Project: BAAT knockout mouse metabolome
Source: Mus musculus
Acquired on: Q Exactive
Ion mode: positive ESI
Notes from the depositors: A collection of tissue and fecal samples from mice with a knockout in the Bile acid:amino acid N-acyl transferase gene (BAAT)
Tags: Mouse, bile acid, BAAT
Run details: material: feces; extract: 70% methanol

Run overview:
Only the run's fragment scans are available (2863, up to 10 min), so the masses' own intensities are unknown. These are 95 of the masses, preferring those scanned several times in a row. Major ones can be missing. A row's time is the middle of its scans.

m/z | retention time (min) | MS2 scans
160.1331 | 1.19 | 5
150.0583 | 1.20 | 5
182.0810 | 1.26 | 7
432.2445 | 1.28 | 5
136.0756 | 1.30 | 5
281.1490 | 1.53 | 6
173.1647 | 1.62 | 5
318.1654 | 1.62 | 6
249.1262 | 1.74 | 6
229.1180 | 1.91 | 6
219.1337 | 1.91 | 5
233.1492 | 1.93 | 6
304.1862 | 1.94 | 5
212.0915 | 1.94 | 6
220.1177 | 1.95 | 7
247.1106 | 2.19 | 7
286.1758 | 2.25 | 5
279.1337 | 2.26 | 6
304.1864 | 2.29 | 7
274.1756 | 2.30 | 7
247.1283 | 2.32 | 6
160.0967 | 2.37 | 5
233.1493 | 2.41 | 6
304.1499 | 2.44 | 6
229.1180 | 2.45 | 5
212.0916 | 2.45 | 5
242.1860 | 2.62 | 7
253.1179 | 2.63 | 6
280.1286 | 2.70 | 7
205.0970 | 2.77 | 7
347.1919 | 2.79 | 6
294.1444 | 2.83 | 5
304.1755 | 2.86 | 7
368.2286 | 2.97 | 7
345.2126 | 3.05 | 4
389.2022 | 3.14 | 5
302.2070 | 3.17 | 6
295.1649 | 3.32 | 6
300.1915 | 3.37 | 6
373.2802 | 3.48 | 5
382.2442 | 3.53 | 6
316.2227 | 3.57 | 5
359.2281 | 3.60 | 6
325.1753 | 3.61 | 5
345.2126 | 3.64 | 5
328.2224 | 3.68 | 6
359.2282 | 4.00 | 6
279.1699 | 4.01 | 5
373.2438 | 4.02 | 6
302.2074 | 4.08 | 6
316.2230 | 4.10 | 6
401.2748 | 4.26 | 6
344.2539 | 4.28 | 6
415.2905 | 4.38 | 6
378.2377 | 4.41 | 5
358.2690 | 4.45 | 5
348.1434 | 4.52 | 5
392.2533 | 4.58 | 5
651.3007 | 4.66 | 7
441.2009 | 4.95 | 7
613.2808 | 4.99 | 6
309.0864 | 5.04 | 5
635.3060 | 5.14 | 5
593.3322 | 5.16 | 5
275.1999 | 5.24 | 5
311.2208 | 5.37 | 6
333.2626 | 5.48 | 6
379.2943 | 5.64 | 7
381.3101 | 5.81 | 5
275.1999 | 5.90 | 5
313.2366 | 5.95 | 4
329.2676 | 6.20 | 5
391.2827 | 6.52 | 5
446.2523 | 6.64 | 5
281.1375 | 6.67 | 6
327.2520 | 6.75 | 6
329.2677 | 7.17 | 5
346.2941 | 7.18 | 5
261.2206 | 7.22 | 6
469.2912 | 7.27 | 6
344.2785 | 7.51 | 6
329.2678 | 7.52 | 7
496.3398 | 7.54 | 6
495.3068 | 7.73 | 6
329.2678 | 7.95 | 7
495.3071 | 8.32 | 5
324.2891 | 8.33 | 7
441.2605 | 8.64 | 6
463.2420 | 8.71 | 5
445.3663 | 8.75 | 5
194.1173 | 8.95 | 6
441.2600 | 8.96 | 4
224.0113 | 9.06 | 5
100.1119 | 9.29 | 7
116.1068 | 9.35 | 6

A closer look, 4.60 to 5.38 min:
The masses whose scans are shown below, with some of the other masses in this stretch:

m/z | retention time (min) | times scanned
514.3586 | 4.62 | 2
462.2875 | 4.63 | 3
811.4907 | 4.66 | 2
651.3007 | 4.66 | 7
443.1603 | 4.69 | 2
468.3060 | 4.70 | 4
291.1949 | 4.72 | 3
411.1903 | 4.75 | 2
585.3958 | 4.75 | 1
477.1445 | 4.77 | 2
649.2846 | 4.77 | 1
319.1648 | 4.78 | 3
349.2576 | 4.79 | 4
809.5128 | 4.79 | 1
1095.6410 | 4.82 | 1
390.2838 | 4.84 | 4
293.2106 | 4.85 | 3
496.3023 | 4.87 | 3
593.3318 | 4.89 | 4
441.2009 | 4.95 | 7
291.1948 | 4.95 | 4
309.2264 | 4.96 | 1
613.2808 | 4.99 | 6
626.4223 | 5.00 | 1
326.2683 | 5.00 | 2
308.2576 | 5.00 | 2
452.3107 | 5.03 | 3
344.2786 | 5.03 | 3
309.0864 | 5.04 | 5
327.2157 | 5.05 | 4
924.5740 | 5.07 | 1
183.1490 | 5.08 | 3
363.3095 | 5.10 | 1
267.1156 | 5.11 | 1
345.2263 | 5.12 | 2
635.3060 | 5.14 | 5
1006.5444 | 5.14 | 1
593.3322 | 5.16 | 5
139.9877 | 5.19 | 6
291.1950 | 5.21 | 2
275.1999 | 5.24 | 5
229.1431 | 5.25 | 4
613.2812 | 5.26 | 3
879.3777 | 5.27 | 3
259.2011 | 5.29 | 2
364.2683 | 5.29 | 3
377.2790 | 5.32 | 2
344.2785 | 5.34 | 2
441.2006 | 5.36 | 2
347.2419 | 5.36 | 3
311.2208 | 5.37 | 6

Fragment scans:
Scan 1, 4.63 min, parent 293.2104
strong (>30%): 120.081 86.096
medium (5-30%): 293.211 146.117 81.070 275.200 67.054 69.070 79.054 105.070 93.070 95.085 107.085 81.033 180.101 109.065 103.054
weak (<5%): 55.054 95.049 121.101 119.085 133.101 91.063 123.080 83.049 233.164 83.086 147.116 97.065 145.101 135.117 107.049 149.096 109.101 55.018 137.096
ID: Precursor loses H2O to 275.200. Low-mass fragments fit 109.065 C7H9O+, 107.085 C8H11+, 105.070 C8H9+, 103.054 C8H7+, 95.085 C7H11+, 93.070 C7H9+, 86.096 C5H12N+, 81.070 C6H9+, 81.033 C5H5O+, 79.054 C6H7+, 69.070 C5H9+, 67.054 C5H7+. Commonly read as 86.096 (leucine or isoleucine immonium), though other structures fit.

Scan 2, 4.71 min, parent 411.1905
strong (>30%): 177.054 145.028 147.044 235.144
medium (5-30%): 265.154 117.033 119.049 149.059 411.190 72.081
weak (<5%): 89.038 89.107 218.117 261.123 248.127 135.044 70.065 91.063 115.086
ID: [M+H]+ of C23H26N2O5, probably COc1cc(C=CC(=O)NCCCCNC(=O)C=Cc2ccc(O)cc2)ccc1O. Confidence 0.73. Class: Cinnamic acids and derivatives.
Peak assignments:
411.190: C23H27N2O5+ (precursor)
265.154: C14H21N2O3+ loss of C9H6O2
235.144: C13H19N2O2+ from *NCCCCNC(=O)C=Cc1ccc(O)cc1
177.054: C10H9O3+ feruloyl acylium
149.059: C9H9O2+
147.044: C9H7O2+ coumaroyl acylium
145.028: C9H5O2+
119.049: C8H7O+ from *C=Cc1ccc(O)cc1
117.033: C8H5O+
89.038: C7H5+
72.081: C4H10N+
Ranked candidates for C23H26N2O5 [M+H]+:
COc1cc(C=CC(=O)NCCCCNC(=O)C=Cc2ccc(O)cc2)ccc1O, p=73%
Coumaroyl feruloylputrescine, COc1cc(C=CC(=O)N(CCCCN)C(=O)C=Cc2ccc(O)cc2)ccc1O, p=4%
not listed, p=23%

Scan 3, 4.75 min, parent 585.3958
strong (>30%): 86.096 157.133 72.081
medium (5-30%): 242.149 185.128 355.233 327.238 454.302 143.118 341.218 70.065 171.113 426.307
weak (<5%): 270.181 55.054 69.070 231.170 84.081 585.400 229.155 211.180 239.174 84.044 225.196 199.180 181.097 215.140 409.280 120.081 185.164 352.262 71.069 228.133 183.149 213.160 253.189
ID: C28H53N6O7+; most likely C28H52N6O7 as [M+H]+. No structure assigned. Confidence 0.99. Class: Carboxylic acids and derivatives.
Peak assignments:
585.400: C28H53N6O7+ (precursor)
454.302: C22H40N5O5+ loss of C6H13NO2
426.307: C21H40N5O4+ loss of C7H13NO3
355.233: C17H31N4O4+
341.218: C16H29N4O4+
327.238: C16H31N4O3+
270.181: C13H24N3O3+
242.149: C11H20N3O3+
185.128: C9H17N2O2+
171.113: C8H15N2O2+
157.133: C8H17N2O+
143.118: C7H15N2O+
86.096: C5H12N+
72.081: C4H10N+
70.065: C4H8N+

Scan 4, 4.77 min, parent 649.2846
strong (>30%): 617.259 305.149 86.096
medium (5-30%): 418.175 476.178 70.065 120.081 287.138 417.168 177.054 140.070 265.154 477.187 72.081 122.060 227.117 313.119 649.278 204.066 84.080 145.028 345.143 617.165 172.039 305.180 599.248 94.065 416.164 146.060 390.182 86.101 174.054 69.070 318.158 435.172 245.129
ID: Best ion formula, uncertain: C34H41N4O9+. Confidence 0.71.
Peak assignments:
649.278: C34H41N4O9+ (precursor)
617.259: C33H37N4O8+ loss of CH4O
599.248: C33H35N4O7+
477.187: C23H29N2O9+ loss of C11H12N2
476.178: C23H28N2O9+•
418.175: C24H24N3O4+
417.168: C26H25O5+
345.143: C18H21N2O5+
318.158: C20H20N3O+
313.119: C20H15N3O+•
305.180: C12H25N4O5+
305.149: C16H21N2O4+
287.138: C16H19N2O3+
265.154: C14H21N2O3+
245.129: C14H17N2O2+
227.117: C14H15N2O+
204.066: C11H10NO3+
177.054: C10H9O3+
174.054: C10H8NO2+
172.039: C10H6NO2+
146.060: C9H8NO+
145.028: C9H5O2+
140.070: C7H10NO2+
122.060: C7H8NO+
120.081: C8H10N+
94.065: C6H8N+
86.096: C5H12N+
84.080: C5H10N+
72.081: C4H10N+
70.065: C4H8N+
69.070: C5H9+

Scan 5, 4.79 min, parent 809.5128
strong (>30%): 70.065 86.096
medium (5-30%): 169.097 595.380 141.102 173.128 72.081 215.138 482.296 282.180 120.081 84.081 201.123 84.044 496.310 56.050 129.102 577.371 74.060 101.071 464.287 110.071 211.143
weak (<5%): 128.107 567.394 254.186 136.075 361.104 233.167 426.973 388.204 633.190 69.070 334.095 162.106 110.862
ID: Low-mass fragments fit 173.128 C8H17N2O2+, 169.097 C8H13N2O2+, 141.102 C7H13N2O+, 129.102 C6H13N2O+, 120.081 C8H10N+, 110.071 C5H8N3+, 101.071 C4H9N2O+, 86.096 C5H12N+, 84.081 C5H10N+, 84.044 C4H6NO+, 74.060 C3H8NO+, 72.081 C4H10N+, 70.065 C4H8N+, 56.050 C3H6N+. Commonly read as 86.096 (leucine or isoleucine immonium), 70.065 (proline immonium), though other structures fit.

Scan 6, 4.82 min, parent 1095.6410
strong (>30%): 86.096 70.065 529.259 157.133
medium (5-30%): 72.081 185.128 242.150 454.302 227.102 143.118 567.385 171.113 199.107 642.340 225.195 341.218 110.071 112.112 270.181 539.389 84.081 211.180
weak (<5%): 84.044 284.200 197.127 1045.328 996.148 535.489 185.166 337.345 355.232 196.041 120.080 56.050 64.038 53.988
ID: C50H87N12O15+; most likely C50H86N12O15 as [M+H]+. No structure assigned. Confidence 0.73.
Peak assignments:
642.340: C23H48N9O12+
284.200: C19H26NO+
270.181: C13H24N3O3+
242.150: C11H20N3O3+
227.102: C10H15N2O4+
211.180: C12H23N2O+
199.107: C9H15N2O3+
197.127: C10H17N2O2+
185.128: C9H17N2O2+
171.113: C8H15N2O2+
157.133: C8H17N2O+
143.118: C7H15N2O+
112.112: C7H14N+
110.071: C5H8N3+
86.096: C5H12N+
84.081: C5H10N+
84.044: C4H6NO+
72.081: C4H10N+
70.065: C4H8N+

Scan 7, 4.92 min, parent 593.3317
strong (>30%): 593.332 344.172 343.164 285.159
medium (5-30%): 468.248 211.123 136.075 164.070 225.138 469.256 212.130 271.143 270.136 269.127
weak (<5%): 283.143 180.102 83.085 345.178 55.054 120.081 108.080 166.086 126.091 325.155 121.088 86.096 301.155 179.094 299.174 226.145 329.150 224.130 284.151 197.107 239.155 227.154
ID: C33H45N4O6+; most likely C33H44N4O6 as [M+H]+. No structure assigned. Confidence 0.74. Class: Tetrapyrroles and derivatives.
Peak assignments:
593.332: C33H45N4O6+ (precursor)
468.248: C26H34N3O5+ loss of C7H11NO
344.172: C19H24N2O4+•
343.164: C19H23N2O4+
285.159: C17H21N2O2+
283.143: C17H19N2O2+
271.143: C16H19N2O2+
269.127: C16H17N2O2+
225.138: C15H17N2+
211.123: C14H15N2+
180.102: C10H14NO2+
164.070: C9H10NO2+
136.075: C8H10NO+
Ranked candidates for C33H44N4O6 [M+H]+:
CCC1=C(C)C(CC2=NC(=Cc3[nH]c(CC4NC(=O)C(C)C4CC)c(C)c3CCC(=O)O)C(CCC(=O)O)=C2C)NC1=O (in silico), p=17%
not listed, p=83%

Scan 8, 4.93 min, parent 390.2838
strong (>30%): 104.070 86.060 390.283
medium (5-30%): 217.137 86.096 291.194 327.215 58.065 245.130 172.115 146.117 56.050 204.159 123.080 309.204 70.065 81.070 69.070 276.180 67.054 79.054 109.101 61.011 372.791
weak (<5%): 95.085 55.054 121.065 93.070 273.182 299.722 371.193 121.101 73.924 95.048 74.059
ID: Best ion formula, uncertain: C20H40NO6+. This scan alone may not settle the call. Confidence 0.73.
Peak assignments:
390.283: C20H40NO6+ (precursor)
327.215: C18H31O5+
309.204: C18H29O4+
291.194: C18H27O3+
276.180: C13H26NO5+ loss of C7H14O
204.159: C10H22NO3+ loss of C10H18O3
146.117: C7H16NO2+
123.080: C8H11O+
121.065: C8H9O+
109.101: C8H13+
104.070: C4H10NO2+
95.085: C7H11+
93.070: C7H9+
86.096: C5H12N+
86.060: C4H8NO+
81.070: C6H9+
79.054: C6H7+
70.065: C4H8N+
69.070: C5H9+
67.054: C5H7+
58.065: C3H8N+
56.050: C3H6N+
55.054: C4H7+

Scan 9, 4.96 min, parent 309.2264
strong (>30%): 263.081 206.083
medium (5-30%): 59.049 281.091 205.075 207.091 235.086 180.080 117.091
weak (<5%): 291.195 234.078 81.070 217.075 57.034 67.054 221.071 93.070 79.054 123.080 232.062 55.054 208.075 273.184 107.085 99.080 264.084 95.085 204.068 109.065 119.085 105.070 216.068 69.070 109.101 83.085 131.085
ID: Best ion formula, uncertain: C15H33O6+. Some main peaks are unassigned, so the spectrum may be mixed.

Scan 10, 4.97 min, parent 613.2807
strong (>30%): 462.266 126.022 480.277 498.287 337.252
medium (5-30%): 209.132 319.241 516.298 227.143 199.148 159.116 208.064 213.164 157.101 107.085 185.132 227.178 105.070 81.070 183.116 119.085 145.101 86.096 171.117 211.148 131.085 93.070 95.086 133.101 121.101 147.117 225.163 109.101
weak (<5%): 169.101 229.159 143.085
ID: Tentatively 3-Sulfocholyltaurine, CC(CCC(=O)NCCS(=O)(=O)O)C1CCC2C3C(O)CC4CC(OS(=O)(=O)O)CCC4(C)C3CC(O)C12C or a related isomer (C26H45NO10S2, [M+NH4]+). Confidence 0.52. Class: Steroids and steroid derivatives.
Peak assignments:
516.298: C26H46NO7S+ loss of H3NO3S
229.159: C16H21O+
227.143: C16H19O+
225.163: C17H21+
213.164: C16H21+
211.148: C16H19+
208.064: C7H14NO4S+
199.148: C15H19+
185.132: C14H17+
183.116: C14H15+
171.117: C13H15+
169.101: C13H13+
159.116: C12H15+
157.101: C12H13+
147.117: C11H15+
145.101: C11H13+
143.085: C11H11+
133.101: C10H13+
131.085: C10H11+
126.022: C2H8NO3S+
121.101: C9H13+
119.085: C9H11+
109.101: C8H13+
107.085: C8H11+
105.070: C8H9+
95.086: C7H11+
93.070: C7H9+
86.096: C5H12N+
81.070: C6H9+
Ranked candidates for C26H45NO10S2 [M+NH4]+:
3-Sulfocholyltaurine, CC(CCC(=O)NCCS(=O)(=O)O)C1CCC2C3C(O)CC4CC(OS(=O)(=O)O)CCC4(C)C3CC(O)C12C, p=26%
CC(CCC(=O)NCCS(=O)(=O)O)C1CCC2C3C(OS(=O)(=O)O)CC4CC(O)CCC4(C)C3CC(O)C12C, p=16%
not listed, p=58%

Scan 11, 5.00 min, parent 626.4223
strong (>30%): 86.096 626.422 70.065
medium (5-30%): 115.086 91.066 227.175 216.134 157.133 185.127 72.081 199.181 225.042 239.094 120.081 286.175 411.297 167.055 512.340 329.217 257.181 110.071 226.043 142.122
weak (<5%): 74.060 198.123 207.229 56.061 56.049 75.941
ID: C30H56N7O7+; most likely C30H55N7O7 as [M+H]+. No structure assigned. Confidence 0.93. Class: Carboxylic acids and derivatives.
Peak assignments:
626.422: C30H56N7O7+ (precursor)
411.297: C21H39N4O4+
329.217: C15H29N4O4+
286.175: C13H24N3O4+
227.175: C12H23N2O2+
216.134: C9H18N3O3+
199.181: C11H23N2O+
198.123: C9H16N3O2+
185.127: C9H17N2O2+
157.133: C8H17N2O+
142.122: C8H16NO+
120.081: C8H10N+
115.086: C5H11N2O+
110.071: C5H8N3+
86.096: C5H12N+
74.060: C3H8NO+
72.081: C4H10N+
70.065: C4H8N+

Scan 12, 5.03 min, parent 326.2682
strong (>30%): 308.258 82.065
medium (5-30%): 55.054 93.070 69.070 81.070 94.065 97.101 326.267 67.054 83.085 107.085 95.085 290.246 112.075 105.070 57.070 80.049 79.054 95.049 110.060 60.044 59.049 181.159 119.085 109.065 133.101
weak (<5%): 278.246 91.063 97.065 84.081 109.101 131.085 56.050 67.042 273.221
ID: A weak lead: SPB 19:3;O3, C19H35NO3, [M+H]+. Confidence 0.75.
Peak assignments:
326.267: C19H36NO3+ (precursor)
308.258: C19H34NO2+ loss of H2O
278.246: C18H32NO+ loss of CH4O2
181.159: C12H21O+ loss of C7H15NO2
133.101: C10H13+
131.085: C10H11+
119.085: C9H11+
112.075: C6H10NO+
110.060: C6H8NO+
109.101: C8H13+
109.065: C7H9O+
107.085: C8H11+
105.070: C8H9+
97.101: C7H13+
97.065: C6H9O+
95.085: C7H11+
95.049: C6H7O+
94.065: C6H8N+
93.070: C7H9+
84.081: C5H10N+
83.085: C6H11+
82.065: C5H8N+
81.070: C6H9+
80.049: C5H6N+
79.054: C6H7+
69.070: C5H9+
67.054: C5H7+
60.044: C2H6NO+
59.049: C3H7O+
57.070: C4H9+
56.050: C3H6N+
55.054: C4H7+

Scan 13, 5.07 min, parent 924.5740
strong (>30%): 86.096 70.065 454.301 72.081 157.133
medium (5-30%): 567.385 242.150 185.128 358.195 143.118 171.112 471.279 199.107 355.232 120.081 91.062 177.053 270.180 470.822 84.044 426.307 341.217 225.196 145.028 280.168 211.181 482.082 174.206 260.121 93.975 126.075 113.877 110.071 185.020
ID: Low-mass fragments fit 171.112 C8H15N2O2+, 157.133 C8H17N2O+, 143.118 C7H15N2O+, 120.081 C8H10N+, 110.071 C5H8N3+, 86.096 C5H12N+, 84.044 C4H6NO+, 72.081 C4H10N+, 70.065 C4H8N+. Commonly read as 86.096 (leucine or isoleucine immonium), 70.065 (proline immonium), though other structures fit.

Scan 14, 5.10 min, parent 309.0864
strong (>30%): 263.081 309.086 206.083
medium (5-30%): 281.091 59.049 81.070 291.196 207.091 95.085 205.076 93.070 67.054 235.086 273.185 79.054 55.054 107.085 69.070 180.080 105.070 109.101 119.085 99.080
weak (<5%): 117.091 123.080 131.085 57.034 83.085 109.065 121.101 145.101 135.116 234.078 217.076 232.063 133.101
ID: [M+H]+ of C17H12N2O4, probably Flazin, O=C(O)c1cc2c([nH]c3ccccc32)c(-c2ccc(CO)o2)n1. Confidence 0.72. Class: Harmala alkaloids.
Peak assignments:
309.086: C17H13N2O4+ (precursor)
281.091: C16H13N2O3+ loss of CO
263.081: C16H11N2O2+ loss of CH2O2
235.086: C15H11N2O+ loss of C2H2O3
207.091: C14H11N2+ loss of C3H2O4
206.083: C14H10N2+•
205.076: C14H9N2+ loss of C3H4O4
180.080: C13H10N+ loss of C4H3NO4
79.054: C6H7+
67.054: C5H7+
57.034: C3H5O+
Ranked candidates for C17H12N2O4 [M+H]+:
Flazin, O=C(O)c1cc2c([nH]c3ccccc32)c(-c2ccc(CO)o2)n1, p=72%
not listed, p=28%

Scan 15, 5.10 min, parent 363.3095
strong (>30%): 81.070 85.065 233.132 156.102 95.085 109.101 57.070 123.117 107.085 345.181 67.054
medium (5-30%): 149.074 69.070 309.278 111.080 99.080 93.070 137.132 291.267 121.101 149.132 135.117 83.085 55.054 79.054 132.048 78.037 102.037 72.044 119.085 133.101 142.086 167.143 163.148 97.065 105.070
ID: Best ion formula, uncertain: C20H43O5+. Confidence 0.54.
Peak assignments:
309.278: C20H37O2+ loss of 3 H2O
291.267: C20H35O+
167.143: C11H19O+
163.148: C12H19+
149.132: C11H17+
137.132: C10H17+
135.117: C10H15+
133.101: C10H13+
123.117: C9H15+
121.101: C9H13+
119.085: C9H11+
111.080: C7H11O+
109.101: C8H13+
107.085: C8H11+
105.070: C8H9+
99.080: C6H11O+
97.065: C6H9O+
95.085: C7H11+
93.070: C7H9+
85.065: C5H9O+
83.085: C6H11+
81.070: C6H9+
79.054: C6H7+
69.070: C5H9+
67.054: C5H7+
57.070: C4H9+
55.054: C4H7+

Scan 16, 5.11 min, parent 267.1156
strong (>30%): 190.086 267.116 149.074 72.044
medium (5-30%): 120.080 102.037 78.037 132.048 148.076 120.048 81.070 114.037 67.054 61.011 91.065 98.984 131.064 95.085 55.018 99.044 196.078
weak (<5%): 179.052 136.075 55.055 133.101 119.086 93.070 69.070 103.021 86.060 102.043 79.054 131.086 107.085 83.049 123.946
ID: [M+H]+ of C13H18N2O2S, probably 3-[(2-phenylacetyl)amino]-N-(2-sulfanylethyl)propanamide, O=C(CCNC(=O)Cc1ccccc1)NCCS. Confidence 0.72.
Peak assignments:
267.116: C13H19N2O2S+ (precursor)
196.078: C10H14NOS+ loss of C3H5NO
190.086: C11H12NO2+ from *C(=O)CCNC(=O)Cc1ccccc1
179.052: C10H11OS+ loss of C3H8N2O
149.074: C5H13N2OS+ from *NCCC(=O)NCCS
148.076: C9H10NO+ from *CNC(=O)Cc1ccccc1
136.075: C8H10NO+ from *NC(=O)Cc1ccccc1
133.101: C10H13+ loss of C3H6N2O2S
132.048: C5H10NOS+ from *CCC(=O)NCCS
131.064: C5H11N2S+ loss of C8H8O2
120.080: C8H10N+ loss of C5H9NO2S
120.048: C4H10NOS+ from *CC(=O)NCCS
119.086: C9H11+ loss of C4H8N2O2S
114.037: C5H8NS+ loss of C8H11NO2
102.037: C4H8NS+ loss of C9H11NO2
99.044: C5H7O2+ loss of C8H12N2S
95.085: C7H11+ loss of C6H8N2O2S
93.070: C7H9+ from *Cc1ccccc1
81.070: C6H9+ loss of C7H10N2O2S
78.037: C2H8NS+ loss of C11H11NO2
72.044: C3H6NO+ loss of C10H13NOS
69.070: C5H9+ loss of C8H10N2O2S
67.054: C5H7+
61.011: C2H5S+
55.055: C4H7+
55.018: C3H3O+
Ranked candidates for C13H18N2O2S [M+H]+:
3-[(2-phenylacetyl)amino]-N-(2-sulfanylethyl)propanamide, O=C(CCNC(=O)Cc1ccccc1)NCCS, p=72%
not listed, p=28%

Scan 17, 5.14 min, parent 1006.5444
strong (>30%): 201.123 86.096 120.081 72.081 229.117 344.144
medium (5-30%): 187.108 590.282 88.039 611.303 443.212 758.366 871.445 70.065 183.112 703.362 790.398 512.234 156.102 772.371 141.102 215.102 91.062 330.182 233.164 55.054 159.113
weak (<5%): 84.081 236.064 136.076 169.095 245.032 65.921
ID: C47H76N9O15+; most likely C47H75N9O15 as [M+H]+. No structure assigned. Confidence 0.71.
Peak assignments:
871.445: C43H63N6O13+ loss of C4H13N3O2
758.366: C31H52N9O13+
344.144: C14H22N3O7+
330.182: C18H24N3O3+
233.164: C14H21N2O+
229.117: C10H17N2O4+
215.102: C9H15N2O4+
201.123: C9H17N2O3+
187.108: C8H15N2O3+
183.112: C9H15N2O2+
159.113: C7H15N2O2+
156.102: C8H14NO2+
141.102: C7H13N2O+
136.076: C8H10NO+
120.081: C8H10N+
88.039: C3H6NO2+
86.096: C5H12N+
84.081: C5H10N+
72.081: C4H10N+
70.065: C4H8N+
55.054: C4H7+

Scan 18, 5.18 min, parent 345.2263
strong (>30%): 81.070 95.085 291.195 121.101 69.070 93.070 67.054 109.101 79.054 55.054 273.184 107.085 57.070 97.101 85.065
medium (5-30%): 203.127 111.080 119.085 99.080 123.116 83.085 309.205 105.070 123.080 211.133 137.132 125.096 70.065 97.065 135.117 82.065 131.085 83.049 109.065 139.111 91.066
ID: Precursor loses 2 H2O to 309.205, 3 H2O to 291.195. Low-mass fragments fit 139.111 C9H15O+, 137.132 C10H17+, 135.117 C10H15+, 131.085 C10H11+, 125.096 C8H13O+, 123.116 C9H15+, 123.080 C8H11O+, 121.101 C9H13+, 119.085 C9H11+, 111.080 C7H11O+, 109.101 C8H13+, 109.065 C7H9O+, 107.085 C8H11+, 105.070 C8H9+, 99.080 C6H11O+, 97.101 C7H13+, 97.065 C6H9O+, 95.085 C7H11+, 93.070 C7H9+, 85.065 C5H9O+, 83.085 C6H11+, 83.049 C5H7O+, 82.065 C5H8N+, 81.070 C6H9+, 79.054 C6H7+, 70.065 C4H8N+, 69.070 C5H9+, 67.054 C5H7+, 57.070 C4H9+, 55.054 C4H7+. Commonly read as 70.065 (proline immonium), though other structures fit.

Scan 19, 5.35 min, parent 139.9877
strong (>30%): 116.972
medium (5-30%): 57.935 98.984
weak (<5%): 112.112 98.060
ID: Likely inorganic or metal-containing ion. Confidence 0.80.

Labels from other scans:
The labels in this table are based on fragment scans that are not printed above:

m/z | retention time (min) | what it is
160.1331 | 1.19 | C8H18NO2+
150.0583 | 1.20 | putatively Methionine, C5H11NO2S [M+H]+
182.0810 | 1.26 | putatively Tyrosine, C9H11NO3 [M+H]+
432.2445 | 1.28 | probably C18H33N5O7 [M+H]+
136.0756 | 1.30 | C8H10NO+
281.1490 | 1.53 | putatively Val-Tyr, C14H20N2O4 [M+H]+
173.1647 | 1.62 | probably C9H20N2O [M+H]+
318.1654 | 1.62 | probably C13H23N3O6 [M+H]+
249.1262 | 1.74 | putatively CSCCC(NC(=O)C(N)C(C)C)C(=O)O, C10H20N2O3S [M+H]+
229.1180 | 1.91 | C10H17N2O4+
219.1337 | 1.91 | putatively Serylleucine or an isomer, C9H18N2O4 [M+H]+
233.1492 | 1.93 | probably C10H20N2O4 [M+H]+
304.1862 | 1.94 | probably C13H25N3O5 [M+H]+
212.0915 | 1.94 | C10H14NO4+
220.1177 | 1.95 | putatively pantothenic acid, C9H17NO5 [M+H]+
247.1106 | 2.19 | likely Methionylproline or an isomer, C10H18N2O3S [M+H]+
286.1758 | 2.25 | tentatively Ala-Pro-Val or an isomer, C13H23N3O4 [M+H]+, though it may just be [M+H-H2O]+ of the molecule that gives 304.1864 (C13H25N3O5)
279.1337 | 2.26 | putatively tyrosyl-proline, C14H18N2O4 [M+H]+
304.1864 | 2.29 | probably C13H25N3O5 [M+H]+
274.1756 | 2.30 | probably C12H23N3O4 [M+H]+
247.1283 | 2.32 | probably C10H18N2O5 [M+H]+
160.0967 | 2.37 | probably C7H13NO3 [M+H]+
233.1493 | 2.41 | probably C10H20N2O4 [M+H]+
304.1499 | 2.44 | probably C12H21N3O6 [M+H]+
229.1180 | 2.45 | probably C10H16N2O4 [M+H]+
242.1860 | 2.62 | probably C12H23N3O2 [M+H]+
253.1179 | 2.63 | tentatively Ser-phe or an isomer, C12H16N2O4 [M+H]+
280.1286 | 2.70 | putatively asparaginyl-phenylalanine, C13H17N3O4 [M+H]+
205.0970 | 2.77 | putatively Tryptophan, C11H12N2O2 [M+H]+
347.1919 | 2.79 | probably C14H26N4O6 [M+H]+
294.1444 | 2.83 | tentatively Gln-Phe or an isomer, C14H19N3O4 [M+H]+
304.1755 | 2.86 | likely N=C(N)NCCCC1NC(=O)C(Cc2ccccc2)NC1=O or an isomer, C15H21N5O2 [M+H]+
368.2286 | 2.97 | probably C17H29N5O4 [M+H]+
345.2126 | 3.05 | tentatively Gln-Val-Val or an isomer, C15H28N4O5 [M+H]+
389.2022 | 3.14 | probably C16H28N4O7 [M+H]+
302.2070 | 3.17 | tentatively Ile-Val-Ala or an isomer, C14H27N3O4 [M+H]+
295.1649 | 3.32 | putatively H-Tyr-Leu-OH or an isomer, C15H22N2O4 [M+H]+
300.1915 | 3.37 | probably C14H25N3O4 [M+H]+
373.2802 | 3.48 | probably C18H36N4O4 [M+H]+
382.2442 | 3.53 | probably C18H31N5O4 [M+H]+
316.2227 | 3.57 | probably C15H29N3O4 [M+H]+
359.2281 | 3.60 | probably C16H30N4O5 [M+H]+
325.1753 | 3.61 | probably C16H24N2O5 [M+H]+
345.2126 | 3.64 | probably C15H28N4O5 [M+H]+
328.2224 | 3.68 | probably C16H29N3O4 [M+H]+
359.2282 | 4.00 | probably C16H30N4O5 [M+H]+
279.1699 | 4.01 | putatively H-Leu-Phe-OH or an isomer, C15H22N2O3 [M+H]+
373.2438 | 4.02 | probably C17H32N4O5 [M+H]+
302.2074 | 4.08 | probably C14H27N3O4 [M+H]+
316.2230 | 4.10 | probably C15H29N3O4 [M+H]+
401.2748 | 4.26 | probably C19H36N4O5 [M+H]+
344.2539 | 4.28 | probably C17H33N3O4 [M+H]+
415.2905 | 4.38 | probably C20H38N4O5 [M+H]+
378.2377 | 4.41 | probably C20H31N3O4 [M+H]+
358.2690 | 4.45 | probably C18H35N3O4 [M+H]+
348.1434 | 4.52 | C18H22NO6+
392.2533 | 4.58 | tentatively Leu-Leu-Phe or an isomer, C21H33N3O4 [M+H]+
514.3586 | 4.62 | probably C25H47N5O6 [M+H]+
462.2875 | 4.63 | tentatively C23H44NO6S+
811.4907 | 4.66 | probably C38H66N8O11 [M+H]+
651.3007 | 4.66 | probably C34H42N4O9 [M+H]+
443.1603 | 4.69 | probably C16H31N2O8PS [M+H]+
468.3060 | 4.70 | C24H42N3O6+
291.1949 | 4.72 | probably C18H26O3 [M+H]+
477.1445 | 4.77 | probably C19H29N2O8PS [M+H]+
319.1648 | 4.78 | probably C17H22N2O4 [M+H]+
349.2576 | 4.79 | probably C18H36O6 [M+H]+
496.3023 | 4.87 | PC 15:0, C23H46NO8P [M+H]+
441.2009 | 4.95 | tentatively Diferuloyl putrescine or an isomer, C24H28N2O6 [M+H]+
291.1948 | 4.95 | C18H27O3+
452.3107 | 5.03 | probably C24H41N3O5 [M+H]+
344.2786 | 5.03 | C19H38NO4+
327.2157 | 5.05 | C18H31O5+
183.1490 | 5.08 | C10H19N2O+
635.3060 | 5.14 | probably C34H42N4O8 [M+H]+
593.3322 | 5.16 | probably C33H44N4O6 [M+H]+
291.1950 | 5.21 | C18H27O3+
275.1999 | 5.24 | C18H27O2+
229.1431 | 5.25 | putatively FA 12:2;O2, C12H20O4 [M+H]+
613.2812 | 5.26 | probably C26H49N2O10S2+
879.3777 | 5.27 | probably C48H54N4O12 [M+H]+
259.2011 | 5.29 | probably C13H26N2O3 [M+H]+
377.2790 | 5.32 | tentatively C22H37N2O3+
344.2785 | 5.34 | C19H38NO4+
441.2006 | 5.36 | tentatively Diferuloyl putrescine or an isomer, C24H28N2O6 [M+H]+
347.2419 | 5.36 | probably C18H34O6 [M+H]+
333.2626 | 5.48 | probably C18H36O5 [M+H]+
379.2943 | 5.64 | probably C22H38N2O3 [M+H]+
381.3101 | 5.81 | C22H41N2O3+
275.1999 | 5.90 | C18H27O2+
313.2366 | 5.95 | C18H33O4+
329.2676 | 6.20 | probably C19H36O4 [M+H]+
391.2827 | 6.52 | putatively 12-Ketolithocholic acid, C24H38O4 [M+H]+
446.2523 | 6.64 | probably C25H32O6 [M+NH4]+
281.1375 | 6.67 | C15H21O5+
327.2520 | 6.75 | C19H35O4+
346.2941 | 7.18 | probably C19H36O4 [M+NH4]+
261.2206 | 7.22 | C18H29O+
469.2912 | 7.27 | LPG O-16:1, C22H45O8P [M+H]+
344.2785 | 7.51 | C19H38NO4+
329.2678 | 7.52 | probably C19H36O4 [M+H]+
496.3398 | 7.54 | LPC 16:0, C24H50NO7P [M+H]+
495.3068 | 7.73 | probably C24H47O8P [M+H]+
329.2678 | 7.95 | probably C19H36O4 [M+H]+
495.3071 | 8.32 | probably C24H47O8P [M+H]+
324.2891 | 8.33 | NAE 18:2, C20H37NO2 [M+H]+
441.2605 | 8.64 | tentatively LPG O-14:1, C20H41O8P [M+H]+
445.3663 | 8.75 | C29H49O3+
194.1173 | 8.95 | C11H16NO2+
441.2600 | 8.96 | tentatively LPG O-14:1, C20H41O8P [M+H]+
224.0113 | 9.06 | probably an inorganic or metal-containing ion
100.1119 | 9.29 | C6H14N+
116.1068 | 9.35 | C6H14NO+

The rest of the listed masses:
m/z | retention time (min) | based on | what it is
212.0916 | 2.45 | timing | probably [M+H-NH3]+ of the molecule that gives 229.1180 (C10H16N2O4)
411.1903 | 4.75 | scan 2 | likely COc1cc(C=CC(=O)NCCCCNC(=O)C=Cc2ccc(O)cc2)ccc1O, C23H26N2O5 [M+H]+
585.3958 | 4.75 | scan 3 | probably C28H52N6O7 [M+H]+
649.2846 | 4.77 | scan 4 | tentatively C34H41N4O9+
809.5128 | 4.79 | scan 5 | no label
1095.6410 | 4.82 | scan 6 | probably C50H86N12O15 [M+H]+
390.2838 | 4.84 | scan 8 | tentatively C20H40NO6+
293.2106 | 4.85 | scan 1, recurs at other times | no label (perhaps background, or a peak's tail)
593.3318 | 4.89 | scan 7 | probably C33H44N4O6 [M+H]+
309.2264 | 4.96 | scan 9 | tentatively C15H33O6+ (the spectrum may be mixed)
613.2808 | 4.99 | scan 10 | tentatively 3-Sulfocholyltaurine or an isomer, C26H45NO10S2 [M+NH4]+
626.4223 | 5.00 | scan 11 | probably C30H55N7O7 [M+H]+
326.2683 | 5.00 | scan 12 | tentatively SPB 19:3;O3, C19H35NO3 [M+H]+
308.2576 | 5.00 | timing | probably [M+H-H2O]+ of the molecule that gives 326.2683 (tentatively SPB 19:3;O3)
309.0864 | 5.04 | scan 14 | likely Flazin, C17H12N2O4 [M+H]+
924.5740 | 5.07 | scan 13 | no label
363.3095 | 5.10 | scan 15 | tentatively C20H43O5+
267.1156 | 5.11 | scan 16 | likely 3-[(2-phenylacetyl)amino]-N-(2-sulfanylethyl)propanamide, C13H18N2O2S [M+H]+
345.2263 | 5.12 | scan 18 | no label
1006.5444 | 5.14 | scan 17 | probably C47H75N9O15 [M+H]+
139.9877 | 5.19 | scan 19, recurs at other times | probably an inorganic or metal-containing ion (perhaps background, or a peak's tail)
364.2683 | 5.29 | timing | probably [M+NH4]+ of the molecule that gives 347.2419 (C18H34O6)
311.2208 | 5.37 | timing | probably [M+H-2H2O]+ of the molecule that gives 347.2419 (C18H34O6)
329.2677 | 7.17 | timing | probably [M+H]+ of the molecule that gives 346.2941 (C19H36O4)
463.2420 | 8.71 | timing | probably [M+Na]+ of the molecule that gives 441.2605 (tentatively LPG O-14:1)

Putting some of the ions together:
- At 2.45 min, 2 masses probably come from one molecule, C10H16N2O4: 229.1180 [M+H]+ and 212.0916 [M+H-NH3]+.
- At 5.00 min, 2 masses probably come from one molecule, tentatively SPB 19:3;O3 (C19H35NO3): 326.2683 [M+H]+ and 308.2576 [M+H-H2O]+.
- At 5.36 min, 3 masses probably come from one molecule, C18H34O6: 347.2419 [M+H]+, 364.2683 [M+NH4]+ and 311.2208 [M+H-2H2O]+.
- At 7.18 min, 2 masses probably come from one molecule, C19H36O4: 346.2941 [M+NH4]+ and 329.2677 [M+H]+.
- At 8.64 min, 2 masses probably come from one molecule, tentatively LPG O-14:1 (C20H41O8P): 441.2605 [M+H]+ and 463.2420 [M+Na]+.